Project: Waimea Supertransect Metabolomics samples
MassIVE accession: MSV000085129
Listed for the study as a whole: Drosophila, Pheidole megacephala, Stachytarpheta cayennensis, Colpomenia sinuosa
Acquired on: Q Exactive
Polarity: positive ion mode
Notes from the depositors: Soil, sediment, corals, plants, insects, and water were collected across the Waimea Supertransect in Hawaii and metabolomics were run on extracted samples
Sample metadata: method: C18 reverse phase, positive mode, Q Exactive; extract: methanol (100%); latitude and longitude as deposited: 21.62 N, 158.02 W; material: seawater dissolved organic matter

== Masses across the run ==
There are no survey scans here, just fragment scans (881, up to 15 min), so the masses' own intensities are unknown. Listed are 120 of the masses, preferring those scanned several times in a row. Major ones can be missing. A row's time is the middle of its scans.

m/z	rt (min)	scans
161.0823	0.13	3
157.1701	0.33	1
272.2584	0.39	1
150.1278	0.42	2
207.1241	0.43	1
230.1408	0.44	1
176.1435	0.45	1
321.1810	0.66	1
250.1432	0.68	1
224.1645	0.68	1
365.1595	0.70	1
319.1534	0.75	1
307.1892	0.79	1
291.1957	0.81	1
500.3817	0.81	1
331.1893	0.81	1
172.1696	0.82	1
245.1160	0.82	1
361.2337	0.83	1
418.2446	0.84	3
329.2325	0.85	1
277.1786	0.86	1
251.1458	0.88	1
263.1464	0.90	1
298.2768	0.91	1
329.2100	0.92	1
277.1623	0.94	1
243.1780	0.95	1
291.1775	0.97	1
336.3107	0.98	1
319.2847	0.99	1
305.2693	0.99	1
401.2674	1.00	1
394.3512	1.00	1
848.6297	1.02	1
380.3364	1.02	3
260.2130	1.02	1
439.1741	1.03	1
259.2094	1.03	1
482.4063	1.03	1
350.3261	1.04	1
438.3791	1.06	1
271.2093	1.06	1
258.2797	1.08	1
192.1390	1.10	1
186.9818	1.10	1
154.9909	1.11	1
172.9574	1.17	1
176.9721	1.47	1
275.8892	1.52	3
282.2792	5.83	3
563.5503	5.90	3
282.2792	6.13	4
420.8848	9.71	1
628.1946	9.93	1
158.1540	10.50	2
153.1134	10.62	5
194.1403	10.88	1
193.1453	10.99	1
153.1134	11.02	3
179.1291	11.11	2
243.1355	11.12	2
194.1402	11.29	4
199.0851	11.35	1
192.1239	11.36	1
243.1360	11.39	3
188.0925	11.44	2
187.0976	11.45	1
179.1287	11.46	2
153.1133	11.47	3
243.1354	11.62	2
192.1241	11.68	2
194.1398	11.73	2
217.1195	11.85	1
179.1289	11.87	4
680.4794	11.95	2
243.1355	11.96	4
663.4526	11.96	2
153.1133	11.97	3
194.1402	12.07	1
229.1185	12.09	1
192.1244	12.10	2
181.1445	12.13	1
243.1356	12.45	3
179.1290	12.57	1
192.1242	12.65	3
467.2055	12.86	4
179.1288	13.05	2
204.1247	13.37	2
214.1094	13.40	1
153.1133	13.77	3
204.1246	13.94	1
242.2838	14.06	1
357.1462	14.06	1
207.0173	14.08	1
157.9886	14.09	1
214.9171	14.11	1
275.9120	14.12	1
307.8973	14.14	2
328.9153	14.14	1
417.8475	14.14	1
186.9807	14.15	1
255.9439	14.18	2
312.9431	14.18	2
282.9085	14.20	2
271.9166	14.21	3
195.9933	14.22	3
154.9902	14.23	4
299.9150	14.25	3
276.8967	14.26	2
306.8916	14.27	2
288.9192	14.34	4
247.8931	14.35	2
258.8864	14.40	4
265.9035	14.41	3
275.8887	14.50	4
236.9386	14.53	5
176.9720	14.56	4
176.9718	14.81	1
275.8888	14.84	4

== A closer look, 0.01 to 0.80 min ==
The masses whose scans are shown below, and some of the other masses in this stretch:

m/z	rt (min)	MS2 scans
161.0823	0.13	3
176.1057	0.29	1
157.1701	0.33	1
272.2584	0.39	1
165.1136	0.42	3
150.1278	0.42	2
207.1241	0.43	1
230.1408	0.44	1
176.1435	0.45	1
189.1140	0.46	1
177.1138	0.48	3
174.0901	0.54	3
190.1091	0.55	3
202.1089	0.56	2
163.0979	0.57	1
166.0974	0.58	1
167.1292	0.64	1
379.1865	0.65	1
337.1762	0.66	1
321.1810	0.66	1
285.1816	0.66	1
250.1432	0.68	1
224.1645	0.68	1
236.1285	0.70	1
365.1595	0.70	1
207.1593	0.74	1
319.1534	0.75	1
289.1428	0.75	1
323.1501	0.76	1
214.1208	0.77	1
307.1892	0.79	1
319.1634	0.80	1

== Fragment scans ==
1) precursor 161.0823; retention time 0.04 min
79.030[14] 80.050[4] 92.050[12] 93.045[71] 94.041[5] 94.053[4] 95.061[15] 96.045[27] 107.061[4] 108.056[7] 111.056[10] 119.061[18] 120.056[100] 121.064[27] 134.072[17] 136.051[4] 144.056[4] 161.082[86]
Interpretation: Ion formula C8H9N4+; adduct and structure open.
Fragment ions: 79.030: C4H3N2+ (loss of C4H6N2); 80.050: C5H6N+ (loss of C3H3N3); 92.050: C6H6N+ (loss of C2H3N3); 93.045: C5H5N2+ (loss of C3H4N2); 94.041: C4H4N3+ (loss of C4H5N); 95.061: C5H7N2+ (loss of C3H2N2); 108.056: C5H6N3+ (loss of C3H3N); 119.061: C7H7N2+ (loss of CH2N2); 120.056: C6H6N3+ (loss of C2H3N); 121.064: C6H7N3+•; 134.072: C7H8N3+ (loss of HCN); 144.056: C8H6N3+ (loss of NH3); 161.082: precursor

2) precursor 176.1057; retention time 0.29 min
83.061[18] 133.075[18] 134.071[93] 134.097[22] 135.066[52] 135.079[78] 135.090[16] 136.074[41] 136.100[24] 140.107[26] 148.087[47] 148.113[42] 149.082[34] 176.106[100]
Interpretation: Precursor loses C2H2O to 134.097. Fragments with one fitting formula: 149.082 C6H13O4+, 148.087 C8H10N3+, 134.097 C9H12N+, 134.071 C7H8N3+.

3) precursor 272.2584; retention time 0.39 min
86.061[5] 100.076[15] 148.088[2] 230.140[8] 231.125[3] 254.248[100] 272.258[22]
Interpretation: C16H34NO2+; most likely C16H33NO2 as [M+H]+. No structure assigned.
Fragment ions: 86.061: C4H8NO+; 100.076: C5H10NO+; 254.248: C16H32NO+ (loss of H2O); 272.258: precursor
Possible structures for C16H33NO2 [M+H]+ (probability): CCCCCCCCCCCCN1CCOC(O)C1 (in silico) (11%); none of these (89%)

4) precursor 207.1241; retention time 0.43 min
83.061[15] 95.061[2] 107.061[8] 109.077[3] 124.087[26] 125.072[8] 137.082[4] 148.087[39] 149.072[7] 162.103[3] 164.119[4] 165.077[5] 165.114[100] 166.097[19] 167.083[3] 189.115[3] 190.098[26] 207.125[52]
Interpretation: Ion formula C10H15N4O+; adduct and structure open.
Fragment ions: 83.061: C4H7N2+; 107.061: C6H7N2+; 124.087: C6H10N3+ (loss of C4H5NO); 125.072: C6H9N2O+ (loss of C4H6N2); 137.082: C6H9N4+ (loss of C4H6O); 148.087: C8H10N3+ (loss of C2H5NO); 149.072: C8H9N2O+ (loss of C2H6N2); 165.077: C7H9N4O+ (loss of C3H6); 165.114: C8H13N4+ (loss of C2H2O); 166.097: C8H12N3O+ (loss of C2H3N); 190.098: C10H12N3O+ (loss of NH3); 207.125: precursor

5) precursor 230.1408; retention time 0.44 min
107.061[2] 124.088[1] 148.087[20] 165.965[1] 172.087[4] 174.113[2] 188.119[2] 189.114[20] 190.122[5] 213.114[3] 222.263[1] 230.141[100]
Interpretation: Tentative composition C12H16N5+.
Fragment ions: 107.061: C6H7N2+; 124.088: C6H10N3+; 148.087: C8H10N3+ (loss of C4H6N2); 172.087: C10H10N3+ (loss of C2H6N2); 188.119: C11H14N3+ (loss of CH2N2); 189.114: C10H13N4+ (loss of C2H3N); 190.122: C10H14N4+•; 213.114: C12H13N4+ (loss of NH3); 230.141: precursor

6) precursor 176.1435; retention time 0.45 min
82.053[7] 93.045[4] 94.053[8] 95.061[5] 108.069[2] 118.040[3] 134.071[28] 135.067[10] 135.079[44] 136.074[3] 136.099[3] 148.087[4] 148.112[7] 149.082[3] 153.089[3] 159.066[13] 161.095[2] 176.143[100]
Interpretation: Tentative composition C12H18N+. This spectrum alone may not be enough to confirm it.

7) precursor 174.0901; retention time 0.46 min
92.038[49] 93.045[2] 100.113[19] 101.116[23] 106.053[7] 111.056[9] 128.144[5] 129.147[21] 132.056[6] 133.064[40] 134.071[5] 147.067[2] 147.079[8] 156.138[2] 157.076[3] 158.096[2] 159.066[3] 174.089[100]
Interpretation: Fragments with one fitting formula: 132.056 C7H6N3+.

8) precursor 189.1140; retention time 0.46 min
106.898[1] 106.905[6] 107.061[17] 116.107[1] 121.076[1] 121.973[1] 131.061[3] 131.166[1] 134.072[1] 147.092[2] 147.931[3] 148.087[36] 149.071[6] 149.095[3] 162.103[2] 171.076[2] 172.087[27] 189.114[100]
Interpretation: Ion formula C10H13N4+; adduct and structure open. May be an in-source fragment.
Fragment ions: 107.061: C6H7N2+ (loss of C4H6N2); 131.061: C8H7N2+ (loss of C2H6N2); 147.092: C9H11N2+ (loss of CH2N2); 148.087: C8H10N3+ (loss of C2H3N); 162.103: C9H12N3+ (loss of HCN); 172.087: C10H10N3+ (loss of NH3); 189.114: precursor

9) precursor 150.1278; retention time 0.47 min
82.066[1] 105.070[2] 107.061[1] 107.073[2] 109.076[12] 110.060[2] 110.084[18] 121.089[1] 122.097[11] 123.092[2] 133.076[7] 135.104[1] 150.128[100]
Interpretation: Ion formula C10H16N+; adduct and structure open.

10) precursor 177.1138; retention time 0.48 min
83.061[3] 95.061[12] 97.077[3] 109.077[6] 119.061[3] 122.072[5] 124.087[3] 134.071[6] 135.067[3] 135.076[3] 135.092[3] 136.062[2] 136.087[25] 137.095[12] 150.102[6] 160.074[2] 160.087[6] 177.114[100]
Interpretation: Ion formula C9H13N4+; adduct and structure open.
Fragment ions: 83.061: C4H7N2+ (loss of C5H6N2); 95.061: C5H7N2+ (loss of C4H6N2); 97.077: C5H9N2+ (loss of C4H4N2); 109.077: C6H9N2+ (loss of C3H4N2); 119.061: C7H7N2+ (loss of C2H6N2); 122.072: C6H8N3+ (loss of C3H5N); 124.087: C6H10N3+ (loss of C3H3N); 134.071: C7H8N3+ (loss of C2H5N); 135.067: C6H7N4+ (loss of C3H6); 135.092: C8H11N2+ (loss of CH2N2); 136.087: C7H10N3+ (loss of C2H3N); 137.095: C7H11N3+•; 150.102: C8H12N3+ (loss of HCN); 160.087: C9H10N3+ (loss of NH3); 177.114: precursor

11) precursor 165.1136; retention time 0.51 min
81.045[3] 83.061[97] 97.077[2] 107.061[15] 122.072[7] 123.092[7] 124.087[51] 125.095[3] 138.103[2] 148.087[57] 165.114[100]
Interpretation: Ion formula C8H13N4+; adduct and structure open.
Fragment ions: 83.061: C4H7N2+ (loss of C4H6N2); 107.061: C6H7N2+ (loss of C2H6N2); 122.072: C6H8N3+ (loss of C2H5N); 123.092: C7H11N2+ (loss of CH2N2); 124.087: C6H10N3+ (loss of C2H3N); 148.087: C8H10N3+ (loss of NH3); 165.114: precursor

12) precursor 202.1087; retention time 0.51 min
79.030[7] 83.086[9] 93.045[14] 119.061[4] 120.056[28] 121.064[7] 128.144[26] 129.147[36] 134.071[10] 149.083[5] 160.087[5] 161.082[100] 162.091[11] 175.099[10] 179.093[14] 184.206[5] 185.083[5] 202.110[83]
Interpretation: Ion formula C10H12N5+; adduct and structure open.
Fragment ions: 79.030: C4H3N2+; 93.045: C5H5N2+; 120.056: C6H6N3+ (loss of C4H6N2); 134.071: C7H8N3+ (loss of C3H4N2); 149.083: C7H9N4+ (loss of C3H3N); 160.087: C9H10N3+ (loss of CH2N2); 161.082: C8H9N4+ (loss of C2H3N); 162.091: C8H10N4+•; 175.099: C9H11N4+ (loss of HCN); 185.083: C10H9N4+ (loss of NH3); 202.110: precursor

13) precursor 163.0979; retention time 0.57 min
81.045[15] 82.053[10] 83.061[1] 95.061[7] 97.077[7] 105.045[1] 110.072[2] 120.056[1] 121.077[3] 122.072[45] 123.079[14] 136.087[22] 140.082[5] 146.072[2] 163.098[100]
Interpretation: Ion formula C8H11N4+; adduct and structure open.
Fragment ions: 81.045: C4H5N2+ (loss of C4H6N2); 95.061: C5H7N2+ (loss of C3H4N2); 97.077: C5H9N2+ (loss of C3H2N2); 110.072: C5H8N3+ (loss of C3H3N); 121.077: C7H9N2+ (loss of CH2N2); 122.072: C6H8N3+ (loss of C2H3N); 123.079: C6H9N3+•; 136.087: C7H10N3+ (loss of HCN); 146.072: C8H8N3+ (loss of NH3); 163.098: precursor

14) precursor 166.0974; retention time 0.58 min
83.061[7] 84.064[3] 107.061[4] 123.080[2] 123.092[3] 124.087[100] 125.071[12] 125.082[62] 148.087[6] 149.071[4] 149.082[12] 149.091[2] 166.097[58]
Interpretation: C8H12N3O+; most likely C8H11N3O as [M+H]+. No structure assigned.
Fragment ions: 83.061: C4H7N2+ (loss of C4H5NO); 124.087: C6H10N3+ (loss of C2H2O); 125.071: C6H9N2O+ (loss of C2H3N); 148.087: C8H10N3+ (loss of H2O); 149.071: C8H9N2O+ (loss of NH3); 166.097: precursor
Possible structures for C8H11N3O [M+H]+ (probability): N-(2,5-dimethylpyrimidin-4-yl)acetamide, CC(=O)Nc1nc(C)ncc1C (in silico) (9%); CC(=O)Nc1cnc(C)nc1C (in silico) (4%); CC(=O)Nc1nc(C)cnc1C (in silico) (4%); none of these (83%)

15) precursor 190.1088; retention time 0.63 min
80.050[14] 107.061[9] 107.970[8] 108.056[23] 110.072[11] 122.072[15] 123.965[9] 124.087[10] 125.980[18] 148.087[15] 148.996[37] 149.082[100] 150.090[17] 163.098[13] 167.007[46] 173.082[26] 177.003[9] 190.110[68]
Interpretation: Ion formula C9H12N5+; adduct and structure open.
Fragment ions: 80.050: C5H6N+; 107.061: C6H7N2+ (loss of C3H5N3); 108.056: C5H6N3+ (loss of C4H6N2); 110.072: C5H8N3+ (loss of C4H4N2); 122.072: C6H8N3+ (loss of C3H4N2); 124.087: C6H10N3+ (loss of C3H2N2); 148.087: C8H10N3+ (loss of CH2N2); 149.082: C7H9N4+ (loss of C2H3N); 150.090: C7H10N4+•; 163.098: C8H11N4+ (loss of HCN); 173.082: C9H9N4+ (loss of NH3); 190.110: precursor

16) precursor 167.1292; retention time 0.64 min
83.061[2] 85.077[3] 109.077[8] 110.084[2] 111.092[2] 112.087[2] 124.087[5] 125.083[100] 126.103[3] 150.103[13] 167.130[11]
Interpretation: C8H15N4+; most likely C8H14N4 as [M+H]+. No structure assigned.
Fragment ions: 109.077: C6H9N2+ (loss of C2H6N2); 124.087: C6H10N3+ (loss of C2H5N); 125.083: C5H9N4+ (loss of C3H6); 150.103: C8H12N3+ (loss of NH3); 167.130: precursor

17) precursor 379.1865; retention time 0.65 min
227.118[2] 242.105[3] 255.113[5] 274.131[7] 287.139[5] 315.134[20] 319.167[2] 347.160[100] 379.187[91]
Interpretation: C19H27N2O6+; most likely C19H26N2O6 as [M+H]+. No structure assigned.
Fragment ions: 347.160: C18H23N2O5+ (loss of CH4O); 379.187: precursor

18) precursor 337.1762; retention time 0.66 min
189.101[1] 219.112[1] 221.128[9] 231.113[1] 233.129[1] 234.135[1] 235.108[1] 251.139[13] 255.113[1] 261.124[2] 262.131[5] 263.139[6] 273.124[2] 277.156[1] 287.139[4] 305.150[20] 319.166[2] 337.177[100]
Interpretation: Ion formula C17H25N2O5+; adduct and structure open.

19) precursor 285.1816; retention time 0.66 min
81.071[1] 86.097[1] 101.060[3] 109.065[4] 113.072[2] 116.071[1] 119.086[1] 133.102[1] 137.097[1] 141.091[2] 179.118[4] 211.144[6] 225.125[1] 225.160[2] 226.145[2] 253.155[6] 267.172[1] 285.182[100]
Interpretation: Precursor loses H2O to 267.172. Fragments with one fitting formula: 137.097 C9H13O+, 133.102 C10H13+, 119.086 C9H11+, 116.071 C5H10NO2+, 113.072 C5H9N2O+, 109.065 C7H9O+, 101.060 C5H9O2+, 86.097 C5H12N+, 81.071 C6H9+. Commonly read as 86.097 (leucine or isoleucine immonium), though other structures fit.

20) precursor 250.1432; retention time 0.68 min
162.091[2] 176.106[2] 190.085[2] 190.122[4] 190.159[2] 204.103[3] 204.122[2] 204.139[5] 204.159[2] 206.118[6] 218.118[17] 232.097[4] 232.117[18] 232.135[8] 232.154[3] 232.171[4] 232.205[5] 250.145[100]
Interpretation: Ion formula C14H20NO3+; adduct and structure open.

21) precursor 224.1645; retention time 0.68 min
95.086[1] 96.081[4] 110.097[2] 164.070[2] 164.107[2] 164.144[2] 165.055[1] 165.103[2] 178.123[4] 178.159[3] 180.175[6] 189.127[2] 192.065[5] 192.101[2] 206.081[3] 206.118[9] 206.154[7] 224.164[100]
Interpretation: Precursor loses H2O to 206.154, CO2 to 180.175, CH2O2 to 178.159, C2H6O to 178.123. Fragments with one fitting formula: 164.144 C11H18N+, 110.097 C7H12N+, 96.081 C6H10N+, 95.086 C7H11+.

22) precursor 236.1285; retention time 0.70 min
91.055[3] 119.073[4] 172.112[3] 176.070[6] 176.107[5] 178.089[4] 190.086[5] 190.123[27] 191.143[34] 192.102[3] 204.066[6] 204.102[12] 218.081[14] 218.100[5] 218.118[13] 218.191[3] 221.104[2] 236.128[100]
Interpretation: Tentative composition C13H18NO3+.

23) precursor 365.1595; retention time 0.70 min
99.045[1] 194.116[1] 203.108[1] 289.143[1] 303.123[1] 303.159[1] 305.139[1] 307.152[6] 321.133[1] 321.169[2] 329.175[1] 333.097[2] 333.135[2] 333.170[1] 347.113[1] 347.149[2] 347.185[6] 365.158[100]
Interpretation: Precursor loses CH4O to 333.135, C2H4O2 to 305.139. Fragments with one fitting formula: 99.045 C5H7O2+.

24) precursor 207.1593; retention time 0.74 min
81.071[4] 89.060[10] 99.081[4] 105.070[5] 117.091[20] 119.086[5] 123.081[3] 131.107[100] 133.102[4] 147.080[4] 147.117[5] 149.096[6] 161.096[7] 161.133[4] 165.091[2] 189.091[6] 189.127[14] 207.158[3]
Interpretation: C10H23O4+; most likely C10H22O4 as [M+H]+. No structure assigned. Class: Organooxygen compounds.
Fragment ions: 81.071: C6H9+; 89.060: C4H9O2+; 99.081: C6H11O+; 105.070: C8H9+; 117.091: C6H13O2+ (loss of C4H10O2); 119.086: C9H11+; 131.107: C7H15O2+ (loss of C3H8O2); 207.158: precursor

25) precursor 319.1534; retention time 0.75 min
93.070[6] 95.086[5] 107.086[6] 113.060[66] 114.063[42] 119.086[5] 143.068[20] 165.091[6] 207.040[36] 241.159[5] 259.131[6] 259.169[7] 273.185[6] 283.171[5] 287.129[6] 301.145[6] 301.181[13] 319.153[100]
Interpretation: Fragments with one fitting formula: 119.086 C9H11+, 113.060 C6H9O2+, 107.086 C8H11+, 95.086 C7H11+, 93.070 C7H9+.

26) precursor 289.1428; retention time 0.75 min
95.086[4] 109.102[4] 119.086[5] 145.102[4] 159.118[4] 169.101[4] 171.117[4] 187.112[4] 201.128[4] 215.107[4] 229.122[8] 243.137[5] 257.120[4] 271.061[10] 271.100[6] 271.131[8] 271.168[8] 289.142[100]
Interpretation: Precursor loses C2H4O2 to 229.122. Fragments with one fitting formula: 171.117 C13H15+, 169.101 C13H13+, 159.118 C12H15+, 145.102 C11H13+, 119.086 C9H11+, 109.102 C8H13+, 95.086 C7H11+.

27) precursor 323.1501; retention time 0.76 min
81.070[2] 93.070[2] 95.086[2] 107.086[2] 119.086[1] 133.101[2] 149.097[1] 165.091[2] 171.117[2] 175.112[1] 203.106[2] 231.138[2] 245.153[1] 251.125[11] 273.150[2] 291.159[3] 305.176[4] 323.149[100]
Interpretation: Fragments with one fitting formula: 149.097 C10H13O+, 133.101 C10H13+, 119.086 C9H11+, 107.086 C8H11+, 95.086 C7H11+, 93.070 C7H9+, 81.070 C6H9+.

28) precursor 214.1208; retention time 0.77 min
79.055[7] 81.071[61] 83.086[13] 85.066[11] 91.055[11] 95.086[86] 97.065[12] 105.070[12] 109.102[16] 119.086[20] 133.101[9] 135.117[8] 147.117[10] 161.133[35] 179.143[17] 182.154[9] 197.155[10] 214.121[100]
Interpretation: Tentative composition C12H17NNaO+.
Fragment ions: 79.055: C6H7+; 81.071: C6H9+; 83.086: C6H11+; 85.066: C5H9O+; 91.055: C7H7+; 95.086: C7H11+; 97.065: C6H9O+; 105.070: C8H9+; 109.102: C8H13+; 119.086: C9H11+ (loss of C3H6NNaO); 133.101: C10H13+ (loss of C2H4NNaO); 135.117: C10H15+ (loss of C2H2NNaO); 147.117: C11H15+ (loss of CH2NNaO); 161.133: C12H17+ (loss of NNaO); 214.121: precursor

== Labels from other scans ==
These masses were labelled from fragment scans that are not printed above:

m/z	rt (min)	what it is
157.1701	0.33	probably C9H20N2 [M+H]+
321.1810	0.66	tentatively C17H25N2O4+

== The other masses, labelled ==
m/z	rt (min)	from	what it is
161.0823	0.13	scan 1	C8H9N4+
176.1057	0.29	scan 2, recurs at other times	unknown (perhaps background, or a peak's tail)
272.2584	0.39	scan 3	probably C16H33NO2 [M+H]+
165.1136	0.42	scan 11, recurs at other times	C8H13N4+ (perhaps background, or a peak's tail)
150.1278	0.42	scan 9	probably C10H16N+
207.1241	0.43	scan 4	C10H15N4O+
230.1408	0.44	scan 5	tentatively C12H16N5+
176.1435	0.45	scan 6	tentatively C12H18N+
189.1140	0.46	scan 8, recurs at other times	C10H13N4+ (perhaps background, or a peak's tail)
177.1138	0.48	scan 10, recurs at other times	C9H13N4+ (perhaps background, or a peak's tail)
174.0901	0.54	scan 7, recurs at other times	unknown (perhaps background, or a peak's tail)
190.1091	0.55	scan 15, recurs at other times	C9H12N5+ (perhaps background, or a peak's tail)
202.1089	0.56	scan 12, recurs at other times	C10H12N5+ (perhaps background, or a peak's tail)
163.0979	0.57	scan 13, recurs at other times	C8H11N4+ (perhaps background, or a peak's tail)
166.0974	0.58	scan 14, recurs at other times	probably C8H11N3O [M+H]+ (perhaps background, or a peak's tail)
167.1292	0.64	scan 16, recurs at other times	probably C8H14N4 [M+H]+ (perhaps background, or a peak's tail)
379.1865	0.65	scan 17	probably C19H26N2O6 [M+H]+
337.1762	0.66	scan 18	probably C17H25N2O5+
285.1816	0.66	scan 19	unknown
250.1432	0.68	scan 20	probably C14H20NO3+
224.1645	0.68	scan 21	unknown
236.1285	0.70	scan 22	tentatively C13H18NO3+
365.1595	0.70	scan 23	unknown
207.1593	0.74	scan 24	probably C10H22O4 [M+H]+
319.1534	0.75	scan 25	unknown
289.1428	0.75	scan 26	unknown
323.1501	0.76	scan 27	unknown
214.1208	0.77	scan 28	tentatively C12H17NNaO+
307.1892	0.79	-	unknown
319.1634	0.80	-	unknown